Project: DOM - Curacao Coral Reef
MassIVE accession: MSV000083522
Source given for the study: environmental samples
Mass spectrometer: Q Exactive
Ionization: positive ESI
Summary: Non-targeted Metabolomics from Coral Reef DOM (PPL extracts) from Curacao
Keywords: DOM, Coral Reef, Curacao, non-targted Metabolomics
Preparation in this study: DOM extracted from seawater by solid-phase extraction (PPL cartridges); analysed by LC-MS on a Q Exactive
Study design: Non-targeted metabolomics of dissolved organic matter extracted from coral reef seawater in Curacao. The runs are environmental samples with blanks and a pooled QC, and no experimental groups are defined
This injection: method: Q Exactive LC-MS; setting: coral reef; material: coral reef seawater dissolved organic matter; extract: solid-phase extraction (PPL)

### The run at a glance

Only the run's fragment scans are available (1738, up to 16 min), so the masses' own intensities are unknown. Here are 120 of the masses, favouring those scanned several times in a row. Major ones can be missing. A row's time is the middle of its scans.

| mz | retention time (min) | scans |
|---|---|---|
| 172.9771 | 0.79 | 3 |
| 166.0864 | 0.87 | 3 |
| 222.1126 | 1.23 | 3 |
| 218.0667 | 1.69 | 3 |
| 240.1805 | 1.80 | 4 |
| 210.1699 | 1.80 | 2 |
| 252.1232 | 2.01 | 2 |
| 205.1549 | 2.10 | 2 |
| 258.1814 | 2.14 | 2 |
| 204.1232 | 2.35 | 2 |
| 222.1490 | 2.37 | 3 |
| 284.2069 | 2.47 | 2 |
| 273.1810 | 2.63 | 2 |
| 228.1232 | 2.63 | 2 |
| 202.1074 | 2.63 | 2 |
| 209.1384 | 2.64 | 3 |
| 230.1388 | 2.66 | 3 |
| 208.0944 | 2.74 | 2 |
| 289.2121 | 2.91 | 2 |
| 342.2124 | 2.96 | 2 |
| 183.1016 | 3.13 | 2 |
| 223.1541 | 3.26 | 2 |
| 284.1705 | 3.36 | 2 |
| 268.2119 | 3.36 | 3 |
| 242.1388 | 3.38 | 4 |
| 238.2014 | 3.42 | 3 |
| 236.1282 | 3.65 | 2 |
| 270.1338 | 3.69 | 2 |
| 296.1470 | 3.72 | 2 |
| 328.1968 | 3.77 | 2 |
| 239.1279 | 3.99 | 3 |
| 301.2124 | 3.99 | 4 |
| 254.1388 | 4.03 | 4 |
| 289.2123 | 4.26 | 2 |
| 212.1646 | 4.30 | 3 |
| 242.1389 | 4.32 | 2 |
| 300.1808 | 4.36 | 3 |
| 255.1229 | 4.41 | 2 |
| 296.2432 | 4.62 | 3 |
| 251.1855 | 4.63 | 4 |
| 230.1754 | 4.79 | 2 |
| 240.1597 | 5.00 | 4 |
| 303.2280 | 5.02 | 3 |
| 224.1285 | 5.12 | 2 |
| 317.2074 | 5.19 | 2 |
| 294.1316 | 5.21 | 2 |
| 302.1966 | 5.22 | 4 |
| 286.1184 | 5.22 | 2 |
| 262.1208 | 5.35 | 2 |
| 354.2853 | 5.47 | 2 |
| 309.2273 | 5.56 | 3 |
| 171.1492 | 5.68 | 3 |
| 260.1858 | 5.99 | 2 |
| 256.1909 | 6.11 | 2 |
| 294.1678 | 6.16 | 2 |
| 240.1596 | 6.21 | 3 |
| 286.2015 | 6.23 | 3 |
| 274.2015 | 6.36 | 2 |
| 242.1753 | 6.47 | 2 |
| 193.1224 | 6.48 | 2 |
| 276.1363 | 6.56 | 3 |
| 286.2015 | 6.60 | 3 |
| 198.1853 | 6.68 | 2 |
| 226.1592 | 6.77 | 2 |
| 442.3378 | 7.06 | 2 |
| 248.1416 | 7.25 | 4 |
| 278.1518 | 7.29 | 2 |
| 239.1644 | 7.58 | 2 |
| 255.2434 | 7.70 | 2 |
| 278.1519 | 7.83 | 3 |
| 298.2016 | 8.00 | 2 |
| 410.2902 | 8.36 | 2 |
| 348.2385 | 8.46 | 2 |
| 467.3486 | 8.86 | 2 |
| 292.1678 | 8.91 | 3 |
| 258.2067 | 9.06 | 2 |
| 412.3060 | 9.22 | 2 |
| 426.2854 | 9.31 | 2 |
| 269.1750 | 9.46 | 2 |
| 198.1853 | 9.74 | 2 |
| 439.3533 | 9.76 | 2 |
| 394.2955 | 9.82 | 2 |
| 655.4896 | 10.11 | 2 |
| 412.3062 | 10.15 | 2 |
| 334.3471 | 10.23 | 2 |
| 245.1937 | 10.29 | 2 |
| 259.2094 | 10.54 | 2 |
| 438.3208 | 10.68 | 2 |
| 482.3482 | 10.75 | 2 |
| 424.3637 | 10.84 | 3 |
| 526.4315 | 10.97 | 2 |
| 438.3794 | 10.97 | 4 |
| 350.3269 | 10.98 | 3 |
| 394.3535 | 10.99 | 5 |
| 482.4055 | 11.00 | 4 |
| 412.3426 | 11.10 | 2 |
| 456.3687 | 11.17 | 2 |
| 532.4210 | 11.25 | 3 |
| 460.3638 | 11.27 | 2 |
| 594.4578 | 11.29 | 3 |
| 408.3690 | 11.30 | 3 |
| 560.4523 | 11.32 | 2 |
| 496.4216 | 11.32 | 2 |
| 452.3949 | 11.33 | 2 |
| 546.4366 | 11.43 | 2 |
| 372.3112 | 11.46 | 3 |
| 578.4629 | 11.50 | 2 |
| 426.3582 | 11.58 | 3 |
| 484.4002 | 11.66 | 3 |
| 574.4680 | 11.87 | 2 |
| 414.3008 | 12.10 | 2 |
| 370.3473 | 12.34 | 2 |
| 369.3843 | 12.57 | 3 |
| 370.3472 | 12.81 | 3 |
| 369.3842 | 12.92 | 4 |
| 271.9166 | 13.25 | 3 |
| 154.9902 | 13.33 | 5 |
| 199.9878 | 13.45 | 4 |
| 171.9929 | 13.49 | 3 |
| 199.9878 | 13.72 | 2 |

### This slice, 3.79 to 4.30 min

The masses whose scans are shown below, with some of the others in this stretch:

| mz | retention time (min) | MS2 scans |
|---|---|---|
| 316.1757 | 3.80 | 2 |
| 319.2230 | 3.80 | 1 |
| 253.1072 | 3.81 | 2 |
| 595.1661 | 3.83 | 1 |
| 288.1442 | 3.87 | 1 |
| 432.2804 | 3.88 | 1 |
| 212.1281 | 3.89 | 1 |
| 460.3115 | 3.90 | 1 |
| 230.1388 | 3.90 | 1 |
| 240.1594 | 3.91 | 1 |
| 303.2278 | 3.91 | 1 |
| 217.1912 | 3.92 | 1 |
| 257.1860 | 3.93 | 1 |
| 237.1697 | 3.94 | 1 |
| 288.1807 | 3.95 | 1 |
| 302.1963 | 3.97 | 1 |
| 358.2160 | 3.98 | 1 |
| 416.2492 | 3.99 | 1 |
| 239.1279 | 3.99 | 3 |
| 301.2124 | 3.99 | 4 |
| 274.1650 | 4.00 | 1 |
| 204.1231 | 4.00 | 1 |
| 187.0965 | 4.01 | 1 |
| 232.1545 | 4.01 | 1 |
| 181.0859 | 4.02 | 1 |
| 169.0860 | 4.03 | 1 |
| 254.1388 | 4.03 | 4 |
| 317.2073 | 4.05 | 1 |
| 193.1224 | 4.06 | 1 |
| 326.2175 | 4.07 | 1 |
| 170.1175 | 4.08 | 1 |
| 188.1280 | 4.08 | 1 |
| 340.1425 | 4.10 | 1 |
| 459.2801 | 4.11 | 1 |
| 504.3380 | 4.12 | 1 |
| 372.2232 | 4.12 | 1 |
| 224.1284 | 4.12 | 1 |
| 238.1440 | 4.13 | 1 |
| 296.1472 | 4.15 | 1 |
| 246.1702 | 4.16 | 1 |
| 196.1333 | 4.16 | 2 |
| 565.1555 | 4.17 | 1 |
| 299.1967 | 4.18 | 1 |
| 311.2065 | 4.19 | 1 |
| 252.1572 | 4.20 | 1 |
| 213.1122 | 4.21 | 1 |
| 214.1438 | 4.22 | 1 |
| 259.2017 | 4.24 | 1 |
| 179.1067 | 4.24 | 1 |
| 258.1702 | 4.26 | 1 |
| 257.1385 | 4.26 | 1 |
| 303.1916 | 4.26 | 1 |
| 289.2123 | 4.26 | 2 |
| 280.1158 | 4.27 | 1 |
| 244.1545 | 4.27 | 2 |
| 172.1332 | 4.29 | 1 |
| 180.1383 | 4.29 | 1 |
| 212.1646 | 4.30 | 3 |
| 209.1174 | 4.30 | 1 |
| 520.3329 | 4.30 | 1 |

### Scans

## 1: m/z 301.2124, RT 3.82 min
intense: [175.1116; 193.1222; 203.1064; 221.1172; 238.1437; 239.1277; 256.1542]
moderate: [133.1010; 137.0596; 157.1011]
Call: Tentative composition C15H29N2O4+. Estimated probability 0.72.
Peak formulas, by exact mass:
  133.1010: C10H13+
  137.0596: C8H9O2+
  157.1011: C12H13+
  175.1116: C12H15O+
  193.1222: C12H17O2+
  238.1437: C13H20NO3+
  256.1542: C13H22NO4+ loss of C2H7N

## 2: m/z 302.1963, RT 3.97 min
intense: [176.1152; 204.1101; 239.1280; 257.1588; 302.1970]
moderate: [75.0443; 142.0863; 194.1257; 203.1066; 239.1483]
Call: Tentative composition C15H28NO5+. The call may need more than this one scan. Much of the strong signal is not assigned to this ion.

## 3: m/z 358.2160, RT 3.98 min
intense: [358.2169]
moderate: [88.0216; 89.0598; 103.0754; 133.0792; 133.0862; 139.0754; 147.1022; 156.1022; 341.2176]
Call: Fragments with one fitting formula: 156.1022 C8H14NO2+, 139.0754 C8H11O2+, 133.0862 C6H13O3+, 103.0754 C5H11O2+, 89.0598 C4H9O2+. Formula: undetermined. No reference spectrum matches.

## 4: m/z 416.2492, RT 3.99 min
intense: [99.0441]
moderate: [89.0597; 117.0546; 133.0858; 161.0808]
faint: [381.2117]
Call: Likely formula C17H34O10 ([M+NH4]+, ion C17H38NO10+). Estimated probability 0.91.
Peak formulas, by exact mass:
  89.0597: C4H9O2+
  99.0441: C5H7O2+
  117.0546: C5H9O3+
  133.0858: C6H13O3+
  161.0808: C7H13O4+
Chance of each structure for C17H34O10 [M+NH4]+:
  O=C(O)CCOCCOCCOCCOCCOCCOCCOCCO (0.26)
  O=C(CCOCCOCCOCCOCCOCCOCCO)OCCO (in silico) (0.05)
  O=C(CCOCCOCCOCCOCCO)OCCOCCOCCO (in silico) (0.03)
  other (0.66)

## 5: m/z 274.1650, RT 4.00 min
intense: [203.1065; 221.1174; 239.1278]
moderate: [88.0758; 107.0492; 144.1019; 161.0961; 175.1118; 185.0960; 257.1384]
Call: Likely formula C13H20O5 ([M+NH4]+, ion C13H24NO5+). Estimated probability 0.94.
Peak formulas, by exact mass:
  107.0492: C7H7O+
  161.0961: C11H13O+
  175.1118: C12H15O+
  185.0960: C13H13O+
  203.1065: C13H15O2+
  221.1174: C13H17O3+ loss of 2 H2O + NH3
  239.1278: C13H19O4+ loss of H2O + NH3
  257.1384: C13H21O5+ loss of NH3

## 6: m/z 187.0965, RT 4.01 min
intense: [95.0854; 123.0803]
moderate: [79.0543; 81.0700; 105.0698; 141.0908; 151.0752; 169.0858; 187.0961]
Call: Composition C9H15O4+; not identified further. Estimated probability 1.00.
Peak formulas, by exact mass:
  79.0543: C6H7+
  81.0700: C6H9+
  95.0854: C7H11+ loss of C2H4O4
  105.0698: C8H9+
  123.0803: C8H11O+ loss of CH2O2 + H2O
  141.0908: C8H13O2+ loss of CH2O2
  151.0752: C9H11O2+ loss of 2 H2O
  169.0858: C9H13O3+ loss of H2O
  187.0961: precursor

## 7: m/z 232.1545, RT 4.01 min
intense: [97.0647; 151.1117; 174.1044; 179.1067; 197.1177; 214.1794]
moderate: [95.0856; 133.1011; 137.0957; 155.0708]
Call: Composition C11H22NO4+; not identified further. Estimated probability 0.99.
Peak formulas, by exact mass:
  95.0856: C7H11+
  97.0647: C6H9O+
  133.1011: C10H13+
  137.0957: C9H13O+
  151.1117: C10H15O+
  155.0708: C8H11O3+
  179.1067: C11H15O2+ loss of 2 H2O + NH3
  197.1177: C11H17O3+ loss of H2O + NH3

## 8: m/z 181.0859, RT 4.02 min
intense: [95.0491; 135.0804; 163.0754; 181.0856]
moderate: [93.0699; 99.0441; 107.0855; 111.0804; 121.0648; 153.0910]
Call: Composition C10H13O3+; not identified further. Estimated probability 1.00.
Peak formulas, by exact mass:
  93.0699: C7H9+ loss of C3H4O3
  95.0491: C6H7O+ loss of C4H6O2
  99.0441: C5H7O2+ loss of C5H6O
  107.0855: C8H11+ loss of C2H2O3
  111.0804: C7H11O+ loss of C3H2O2
  121.0648: C8H9O+ loss of C2H4O2
  135.0804: C9H11O+ loss of CH2O2
  153.0910: C9H13O2+ loss of CO
  163.0754: C10H11O2+ loss of H2O
  181.0856: precursor

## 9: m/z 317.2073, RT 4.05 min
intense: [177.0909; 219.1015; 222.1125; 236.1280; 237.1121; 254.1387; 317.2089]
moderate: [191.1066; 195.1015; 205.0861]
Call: Likely formula C15H25NO5 ([M+NH4]+, ion C15H29N2O5+). Estimated probability 0.71.
Peak formulas, by exact mass:
  191.1066: C12H15O2+
  222.1125: C12H16NO3+
  236.1280: C13H18NO3+
  254.1387: C13H20NO4+
  317.2089: precursor

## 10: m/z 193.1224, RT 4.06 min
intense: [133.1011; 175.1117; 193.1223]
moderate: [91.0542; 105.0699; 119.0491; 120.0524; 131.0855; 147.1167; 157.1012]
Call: Composition C12H17O2+; not identified further. Estimated probability 1.00.
Peak formulas, by exact mass:
  91.0542: C7H7+
  105.0699: C8H9+ loss of C4H8O2
  119.0491: C8H7O+ loss of C4H10O
  131.0855: C10H11+ loss of C2H6O2
  133.1011: C10H13+ loss of C2H4O2
  147.1167: C11H15+ loss of CH2O2
  157.1012: C12H13+ loss of 2 H2O
  175.1117: C12H15O+ loss of H2O
  193.1223: precursor

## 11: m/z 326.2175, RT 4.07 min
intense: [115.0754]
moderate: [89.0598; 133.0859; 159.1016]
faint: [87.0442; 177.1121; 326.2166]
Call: Likely formula C14H28O7 ([M+NH4]+, ion C14H32NO7+). Estimated probability 0.98.
Peak formulas, by exact mass:
  89.0598: C4H9O2+
  115.0754: C6H11O2+
  133.0859: C6H13O3+
  159.1016: C8H15O3+
  326.2166: precursor
Chance of each structure for C14H28O7 [M+NH4]+:
  CC(=O)CCOCCOCCOCCOCCOCCO (0.41)
  C=COCCOCCOCCOCCOCCOCCO (0.26)
  CCCC(=O)OCCOCCOCCOCCOCCO (0.03)
  other (0.30)

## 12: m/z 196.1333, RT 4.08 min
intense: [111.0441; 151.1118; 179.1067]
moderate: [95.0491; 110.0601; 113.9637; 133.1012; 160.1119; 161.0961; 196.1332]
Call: Composition C11H18NO2+; not identified further. Estimated probability 0.99.
Peak formulas, by exact mass:
  95.0491: C6H7O+
  110.0601: C6H8NO+ loss of C5H10O
  111.0441: C6H7O2+ loss of C5H11N
  133.1012: C10H13+ loss of CH5NO2
  151.1118: C10H15O+ loss of CH3NO
  160.1119: C11H14N+ loss of 2 H2O
  161.0961: C11H13O+ loss of H2O + NH3
  179.1067: C11H15O2+ loss of NH3
  196.1332: precursor

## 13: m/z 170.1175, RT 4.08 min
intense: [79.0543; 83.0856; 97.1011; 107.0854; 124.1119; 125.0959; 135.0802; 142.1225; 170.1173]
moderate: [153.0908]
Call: Composition C9H16NO2+; not identified further. Estimated probability 1.00.
Peak formulas, by exact mass:
  79.0543: C6H7+ loss of C3H9NO2
  83.0856: C6H11+ loss of C3H5NO2
  97.1011: C7H13+ loss of C2H3NO2
  107.0854: C8H11+ loss of CH5NO2
  124.1119: C8H14N+ loss of CH2O2
  125.0959: C8H13O+ loss of CH3NO
  135.0802: C9H11O+ loss of H2O + NH3
  142.1225: C8H16NO+ loss of CO
  153.0908: C9H13O2+ loss of NH3
  170.1173: precursor

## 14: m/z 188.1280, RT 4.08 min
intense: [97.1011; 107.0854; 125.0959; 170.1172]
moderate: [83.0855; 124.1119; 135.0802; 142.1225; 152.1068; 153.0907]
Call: [M+H]+ of C9H17NO3; best candidate, uncertain: 9-amino-9-oxononanoic acid, NC(=O)CCCCCCCC(=O)O. Estimated probability 0.53. Class: Fatty Acyls.
Peak formulas, by exact mass:
  83.0855: C6H11+
  97.1011: C7H13+ loss of C2H5NO3
  107.0854: C8H11+
  124.1119: C8H14N+ loss of CH2O2 + H2O
  125.0959: C8H13O+ loss of CH5NO2
  135.0802: C9H11O+ loss of 2 H2O + NH3
  142.1225: C8H16NO+ loss of CH2O2
  152.1068: C9H14NO+ loss of 2 H2O
  153.0907: C9H13O2+ loss of H2O + NH3
  170.1172: C9H16NO2+ loss of H2O
Chance of each structure for C9H17NO3 [M+H]+:
  9-amino-9-oxononanoic acid, NC(=O)CCCCCCCC(=O)O (0.53)
  8-amino-7-oxononanoic acid, CC(N)C(=O)CCCCCC(=O)O (0.07)
  8-amino-2-methyl-8-oxooctanoic acid, CC(CCCCCC(N)=O)C(=O)O (0.05)
  other (0.35)

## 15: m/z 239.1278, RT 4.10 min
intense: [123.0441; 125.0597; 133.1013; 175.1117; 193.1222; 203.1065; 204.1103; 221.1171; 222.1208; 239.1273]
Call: Elutes with scan 5, and the two masses fit one molecule, C13H20O5, as [M+NH4]+ there and [M+H-H2O]+ here. That would make the ion C13H19O4+.
Peak formulas, by exact mass:
  123.0441: C7H7O2+
  125.0597: C7H9O2+
  133.1013: C10H13+
  175.1117: C12H15O+ loss of CH2O2 + H2O
  193.1222: C12H17O2+ loss of CH2O2
  203.1065: C13H15O2+ loss of 2 H2O
  221.1171: C13H17O3+ loss of H2O
  239.1273: precursor

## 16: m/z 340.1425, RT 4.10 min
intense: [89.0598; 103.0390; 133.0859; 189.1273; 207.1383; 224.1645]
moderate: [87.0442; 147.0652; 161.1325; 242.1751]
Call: Fragments with one fitting formula: 161.1325 C12H17+, 147.0652 C6H11O4+, 133.0859 C6H13O3+, 103.0390 C4H7O3+, 89.0598 C4H9O2+, 87.0442 C4H7O2+. Formula: undetermined. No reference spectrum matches.

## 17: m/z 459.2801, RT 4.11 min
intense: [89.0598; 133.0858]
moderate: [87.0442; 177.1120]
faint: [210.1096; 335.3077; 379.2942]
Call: [M+H]+ of C20H42O11: decaethylene glycol, OCCOCCOCCOCCOCCOCCOCCOCCOCCOCCO. Estimated probability 0.91. Class: Organooxygen compounds.
Peak formulas, by exact mass:
  87.0442: C4H7O2+
  89.0598: C4H9O2+ (*CCOCCO)
  133.0858: C6H13O3+ (*CCOCCOCCO)
  177.1120: C8H17O4+ (*CCOCCOCCOCCO)
Chance of each structure for C20H42O11 [M+H]+:
  decaethylene glycol, OCCOCCOCCOCCOCCOCCOCCOCCOCCOCCO (0.91)
  other (0.09)

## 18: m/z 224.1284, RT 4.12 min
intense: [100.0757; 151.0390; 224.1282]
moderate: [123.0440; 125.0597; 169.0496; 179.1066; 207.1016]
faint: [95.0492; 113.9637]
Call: Composition C12H18NO3+; not identified further. Estimated probability 1.00.
Peak formulas, by exact mass:
  95.0492: C6H7O+
  100.0757: C5H10NO+
  123.0440: C7H7O2+
  125.0597: C7H9O2+ loss of C5H9NO
  151.0390: C8H7O3+ loss of C4H11N
  179.1066: C11H15O2+ loss of CH3NO
  207.1016: C12H15O3+ loss of NH3
  224.1282: precursor

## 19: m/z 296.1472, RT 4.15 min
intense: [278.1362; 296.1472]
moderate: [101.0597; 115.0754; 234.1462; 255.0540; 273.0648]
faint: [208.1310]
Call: Composition C13H23NNaO5+; not identified further. Another ion of the same compound would help confirm this. Estimated probability 0.95.
Peak formulas, by exact mass:
  101.0597: C5H9O2+
  115.0754: C6H11O2+
  234.1462: C12H21NNaO2+ loss of CH2O3
  278.1362: C13H21NNaO4+ loss of H2O
  296.1472: precursor

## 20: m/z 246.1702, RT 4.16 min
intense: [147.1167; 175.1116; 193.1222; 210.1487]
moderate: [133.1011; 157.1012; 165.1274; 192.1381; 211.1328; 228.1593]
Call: Composition C12H24NO4+; not identified further. Estimated probability 1.00. Class: Fatty Acyls.
Peak formulas, by exact mass:
  133.1011: C10H13+
  147.1167: C11H15+
  157.1012: C12H13+
  165.1274: C11H17O+
  175.1116: C12H15O+
  192.1381: C12H18NO+ loss of 3 H2O
  193.1222: C12H17O2+ loss of 2 H2O + NH3
  210.1487: C12H20NO2+ loss of 2 H2O
  211.1328: C12H19O3+ loss of H2O + NH3
  228.1593: C12H22NO3+ loss of H2O

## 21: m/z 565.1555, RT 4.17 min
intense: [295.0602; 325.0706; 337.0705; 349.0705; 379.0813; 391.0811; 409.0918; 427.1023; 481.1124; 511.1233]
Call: Putatively Isoschaftoside (C26H28O14, [M+H]+): O=c1cc(-c2ccc(O)cc2)oc2c(C3OC(CO)C(O)C(O)C3O)c(O)c(C3OCC(O)C(O)C3O)c(O)c12 The spectrum does not separate it from Schaftoside (O=c1cc(-c2ccc(O)cc2)oc2c(C3OCC(O)C(O)C3O)c(O)c(C3OC(CO)C(O)C(O)C3O)c(O)c12). (Flavonoids).
Peak formulas, by exact mass:
  295.0602: C17H11O5+
  325.0706: C18H13O6+
  337.0705: C19H13O6+
  427.1023: C22H19O9+
  481.1124: C25H21O10+
  511.1233: C26H23O11+ loss of 3 H2O

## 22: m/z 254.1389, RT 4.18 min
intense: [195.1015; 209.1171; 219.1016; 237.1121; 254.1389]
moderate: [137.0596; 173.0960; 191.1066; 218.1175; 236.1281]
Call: Composition C13H20NO4+; not identified further. Estimated probability 1.00.
Peak formulas, by exact mass:
  137.0596: C8H9O2+
  173.0960: C12H13O+
  191.1066: C12H15O2+ loss of CH5NO2
  195.1015: C11H15O3+ loss of C2H5NO
  209.1171: C12H17O3+ loss of CH3NO
  218.1175: C13H16NO2+ loss of 2 H2O
  219.1016: C13H15O3+ loss of H2O + NH3
  236.1281: C13H18NO3+ loss of H2O
  237.1121: C13H17O4+ loss of NH3
  254.1389: precursor

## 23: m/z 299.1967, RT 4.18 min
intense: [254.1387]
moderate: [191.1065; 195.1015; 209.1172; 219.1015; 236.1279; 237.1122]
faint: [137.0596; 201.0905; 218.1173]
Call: Tentative composition C15H27N2O4+. Another ion of the same compound would help confirm this. Estimated probability 0.76.
Peak formulas, by exact mass:
  191.1065: C12H15O2+
  195.1015: C11H15O3+
  209.1172: C12H17O3+ loss of C3H10N2O
  218.1173: C13H16NO2+
  236.1279: C13H18NO3+
  254.1387: C13H20NO4+ loss of C2H7N

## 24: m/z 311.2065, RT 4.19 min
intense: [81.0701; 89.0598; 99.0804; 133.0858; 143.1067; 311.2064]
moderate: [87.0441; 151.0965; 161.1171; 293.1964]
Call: Likely formula C14H30O7 ([M+H]+, ion C14H31O7+). Estimated probability 0.97.
Peak formulas, by exact mass:
  81.0701: C6H9+
  87.0441: C4H7O2+
  89.0598: C4H9O2+
  99.0804: C6H11O+
  133.0858: C6H13O3+
  143.1067: C8H15O2+
  151.0965: C6H15O4+
  161.1171: C8H17O3+
  293.1964: C14H29O6+ loss of H2O
  311.2064: precursor

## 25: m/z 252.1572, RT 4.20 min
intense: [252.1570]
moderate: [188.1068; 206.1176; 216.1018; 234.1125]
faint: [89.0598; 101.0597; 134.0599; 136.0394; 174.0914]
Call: Composition C12H23NNaO3+; not identified further. Another ion of the same compound would help confirm this.

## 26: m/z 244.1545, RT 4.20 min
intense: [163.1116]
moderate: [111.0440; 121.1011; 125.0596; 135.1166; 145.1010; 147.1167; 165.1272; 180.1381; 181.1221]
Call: Composition C12H22NO4+; not identified further. Estimated probability 0.99.
Peak formulas, by exact mass:
  111.0440: C6H7O2+
  125.0596: C7H9O2+
  135.1166: C10H15+
  145.1010: C11H13+
  147.1167: C11H15+
  163.1116: C11H15O+
  165.1272: C11H17O+ loss of CH5NO3
  180.1381: C11H18NO+ loss of CH2O2 + H2O
  181.1221: C11H17O2+ loss of CH5NO2

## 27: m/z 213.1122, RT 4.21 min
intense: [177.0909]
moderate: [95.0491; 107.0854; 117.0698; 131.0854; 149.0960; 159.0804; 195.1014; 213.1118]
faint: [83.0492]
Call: Composition C11H17O4+; not identified further. Estimated probability 1.00.
Peak formulas, by exact mass:
  95.0491: C6H7O+
  107.0854: C8H11+
  117.0698: C9H9+
  131.0854: C10H11+
  149.0960: C10H13O+ loss of CH2O2 + H2O
  159.0804: C11H11O+ loss of 3 H2O
  177.0909: C11H13O2+ loss of 2 H2O
  195.1014: C11H15O3+ loss of H2O
  213.1118: precursor

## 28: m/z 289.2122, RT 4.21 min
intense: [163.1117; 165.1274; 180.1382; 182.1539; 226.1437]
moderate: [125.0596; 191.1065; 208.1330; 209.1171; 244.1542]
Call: Precursor loses C2H7N to 244.1542. Fragments with one fitting formula: 165.1274 C11H17O+, 125.0596 C7H9O2+. Candidate ion formulas, none certain: C14H29N2O4+ 0.45. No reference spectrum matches.

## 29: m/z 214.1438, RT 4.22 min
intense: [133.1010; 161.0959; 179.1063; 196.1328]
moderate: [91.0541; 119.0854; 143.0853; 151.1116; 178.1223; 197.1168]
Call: Composition C11H20NO3+; not identified further. Estimated probability 1.00.
Peak formulas, by exact mass:
  91.0541: C7H7+
  119.0854: C9H11+
  133.1010: C10H13+
  143.0853: C11H11+
  151.1116: C10H15O+ loss of CH5NO2
  161.0959: C11H13O+ loss of 2 H2O + NH3
  178.1223: C11H16NO+ loss of 2 H2O
  179.1063: C11H15O2+ loss of H2O + NH3
  196.1328: C11H18NO2+ loss of H2O
  197.1168: C11H17O3+ loss of NH3

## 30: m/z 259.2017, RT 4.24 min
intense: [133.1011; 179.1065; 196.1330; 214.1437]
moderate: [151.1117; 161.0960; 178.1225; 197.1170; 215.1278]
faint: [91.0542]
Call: Precursor loses C2H7N to 214.1437. Fragments with one fitting formula: 151.1117 C10H15O+. Candidate ion formulas, none certain: C13H27N2O3+ 0.30. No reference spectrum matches.

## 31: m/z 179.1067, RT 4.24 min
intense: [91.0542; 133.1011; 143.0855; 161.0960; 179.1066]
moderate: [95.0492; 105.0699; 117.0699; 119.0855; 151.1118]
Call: Composition C11H15O2+; not identified further. Estimated probability 0.99.
Peak formulas, by exact mass:
  91.0542: C7H7+ loss of C4H8O2
  95.0492: C6H7O+ loss of C5H8O
  105.0699: C8H9+ loss of C3H6O2
  117.0699: C9H9+ loss of C2H6O2
  119.0855: C9H11+ loss of C2H4O2
  133.1011: C10H13+ loss of CH2O2
  143.0855: C11H11+ loss of 2 H2O
  151.1118: C10H15O+ loss of CO
  161.0960: C11H13O+ loss of H2O
  179.1066: precursor

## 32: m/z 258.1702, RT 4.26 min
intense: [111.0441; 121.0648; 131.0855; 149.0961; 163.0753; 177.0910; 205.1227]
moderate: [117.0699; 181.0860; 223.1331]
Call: Composition C13H24NO4+; not identified further. Estimated probability 0.99.
Peak formulas, by exact mass:
  111.0441: C6H7O2+
  117.0699: C9H9+
  121.0648: C8H9O+
  131.0855: C10H11+
  149.0961: C10H13O+
  163.0753: C10H11O2+
  177.0910: C11H13O2+
  181.0860: C10H13O3+
  205.1227: C13H17O2+ loss of 2 H2O + NH3
  223.1331: C13H19O3+ loss of H2O + NH3

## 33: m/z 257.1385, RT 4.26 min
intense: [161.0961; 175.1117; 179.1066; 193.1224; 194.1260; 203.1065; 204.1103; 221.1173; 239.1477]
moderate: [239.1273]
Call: Likely formula C13H20O5 ([M+H]+, ion C13H21O5+). Estimated probability 0.89.
Peak formulas, by exact mass:
  161.0961: C11H13O+
  175.1117: C12H15O+
  179.1066: C11H15O2+ loss of C2H6O3
  193.1224: C12H17O2+ loss of CH2O2 + H2O
  203.1065: C13H15O2+ loss of 3 H2O
  221.1173: C13H17O3+ loss of 2 H2O
  239.1273: C13H19O4+ loss of H2O

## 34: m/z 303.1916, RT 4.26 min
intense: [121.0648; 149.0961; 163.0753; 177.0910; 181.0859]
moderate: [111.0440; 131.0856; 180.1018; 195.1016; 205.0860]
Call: Fragments with one fitting formula: 149.0961 C10H13O+, 121.0648 C8H9O+, 111.0440 C6H7O2+. Candidate ion formulas, none certain: C14H27N2O5+ 0.24. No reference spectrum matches.

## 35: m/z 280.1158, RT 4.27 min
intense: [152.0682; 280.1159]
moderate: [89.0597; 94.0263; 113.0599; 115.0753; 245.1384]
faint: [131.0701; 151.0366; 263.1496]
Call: Tentative composition C12H19NNaO5+. Estimated probability 0.54.
Peak formulas, by exact mass:
  89.0597: C4H9O2+
  94.0263: C3H5NNaO+
  113.0599: C6H9O2+
  115.0753: C6H11O2+
  131.0701: C6H11O3+
  151.0366: C6H8NaO3+
  152.0682: C6H11NNaO2+
  280.1159: precursor

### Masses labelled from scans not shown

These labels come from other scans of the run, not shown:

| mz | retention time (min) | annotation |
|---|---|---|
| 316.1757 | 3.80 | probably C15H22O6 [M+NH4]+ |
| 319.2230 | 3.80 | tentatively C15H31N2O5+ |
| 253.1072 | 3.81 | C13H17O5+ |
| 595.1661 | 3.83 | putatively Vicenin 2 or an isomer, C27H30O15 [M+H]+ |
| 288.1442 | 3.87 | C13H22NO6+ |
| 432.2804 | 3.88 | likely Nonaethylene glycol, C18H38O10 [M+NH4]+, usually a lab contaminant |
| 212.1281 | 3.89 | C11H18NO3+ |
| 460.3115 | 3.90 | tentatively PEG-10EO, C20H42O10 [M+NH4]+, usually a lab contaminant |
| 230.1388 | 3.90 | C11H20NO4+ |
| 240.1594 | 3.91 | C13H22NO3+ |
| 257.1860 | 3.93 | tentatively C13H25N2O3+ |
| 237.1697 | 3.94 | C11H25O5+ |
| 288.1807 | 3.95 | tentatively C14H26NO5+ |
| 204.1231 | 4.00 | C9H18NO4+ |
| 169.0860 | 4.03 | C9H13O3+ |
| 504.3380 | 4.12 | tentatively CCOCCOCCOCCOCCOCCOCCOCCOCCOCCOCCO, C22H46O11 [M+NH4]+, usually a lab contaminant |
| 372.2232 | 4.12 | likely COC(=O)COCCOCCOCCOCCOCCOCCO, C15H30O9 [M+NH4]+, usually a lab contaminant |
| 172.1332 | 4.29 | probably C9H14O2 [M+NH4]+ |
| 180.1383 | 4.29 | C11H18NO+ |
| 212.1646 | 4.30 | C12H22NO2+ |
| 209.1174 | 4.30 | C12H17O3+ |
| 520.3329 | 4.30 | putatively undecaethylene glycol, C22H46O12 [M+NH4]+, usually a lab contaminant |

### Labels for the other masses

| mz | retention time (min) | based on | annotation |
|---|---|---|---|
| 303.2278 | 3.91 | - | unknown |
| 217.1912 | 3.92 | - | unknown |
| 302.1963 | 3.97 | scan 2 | tentatively C15H28NO5+ (the spectrum may be mixed) |
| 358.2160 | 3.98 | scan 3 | unknown |
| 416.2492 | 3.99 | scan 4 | probably C17H34O10 [M+NH4]+, in a PEG-type series, so probably a contaminant |
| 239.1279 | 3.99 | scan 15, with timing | probably [M+H-H2O]+ of the molecule that gives 274.1650 (C13H20O5) |
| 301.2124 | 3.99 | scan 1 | tentatively C15H29N2O4+ |
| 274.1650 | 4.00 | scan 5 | probably C13H20O5 [M+NH4]+ |
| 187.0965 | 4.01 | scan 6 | C9H15O4+ |
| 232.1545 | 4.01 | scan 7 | C11H22NO4+ |
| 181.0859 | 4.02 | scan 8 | C10H13O3+ |
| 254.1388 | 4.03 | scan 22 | C13H20NO4+ |
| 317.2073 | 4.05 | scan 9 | probably C15H25NO5 [M+NH4]+ |
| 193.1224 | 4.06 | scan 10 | C12H17O2+ |
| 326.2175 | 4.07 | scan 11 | probably C14H28O7 [M+NH4]+ |
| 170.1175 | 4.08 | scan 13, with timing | probably [M+H-H2O]+ of the molecule that gives 188.1280 (tentatively 9-amino-9-oxononanoic acid) |
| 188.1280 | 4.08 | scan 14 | tentatively 9-amino-9-oxononanoic acid, C9H17NO3 [M+H]+ |
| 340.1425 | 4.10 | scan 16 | unknown |
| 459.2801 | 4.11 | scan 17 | decaethylene glycol, C20H42O11 [M+H]+, usually a lab contaminant |
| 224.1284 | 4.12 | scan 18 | C12H18NO3+ |
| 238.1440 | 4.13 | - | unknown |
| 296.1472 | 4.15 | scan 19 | probably C13H23NNaO5+ |
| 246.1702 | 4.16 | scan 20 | C12H24NO4+ |
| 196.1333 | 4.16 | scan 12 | C11H18NO2+ |
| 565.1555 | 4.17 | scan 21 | putatively Isoschaftoside or an isomer, C26H28O14 [M+H]+ |
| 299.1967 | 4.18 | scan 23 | tentatively C15H27N2O4+ |
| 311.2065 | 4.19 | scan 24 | probably C14H30O7 [M+H]+ |
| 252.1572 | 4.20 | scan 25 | probably C12H23NNaO3+ |
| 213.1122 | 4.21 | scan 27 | C11H17O4+ |
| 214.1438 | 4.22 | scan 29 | C11H20NO3+ |
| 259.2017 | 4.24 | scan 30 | unknown |
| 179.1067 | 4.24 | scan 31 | C11H15O2+ |
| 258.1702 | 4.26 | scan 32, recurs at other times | C13H24NO4+ (perhaps background, or a peak's tail) |
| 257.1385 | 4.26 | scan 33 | probably C13H20O5 [M+H]+ |
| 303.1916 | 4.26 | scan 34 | unknown |
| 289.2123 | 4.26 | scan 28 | unknown |
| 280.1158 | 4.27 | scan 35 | tentatively C12H19NNaO5+ |
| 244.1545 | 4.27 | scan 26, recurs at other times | C12H22NO4+ (perhaps background, or a peak's tail) |

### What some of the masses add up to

- At 4.00 min, 2 masses probably come from one molecule, C13H20O5: 274.1650 [M+NH4]+ and 239.1279 [M+H-H2O]+.
- At 4.08 min, 2 masses probably come from one molecule, tentatively 9-amino-9-oxononanoic acid (C9H17NO3): 188.1280 [M+H]+ and 170.1175 [M+H-H2O]+.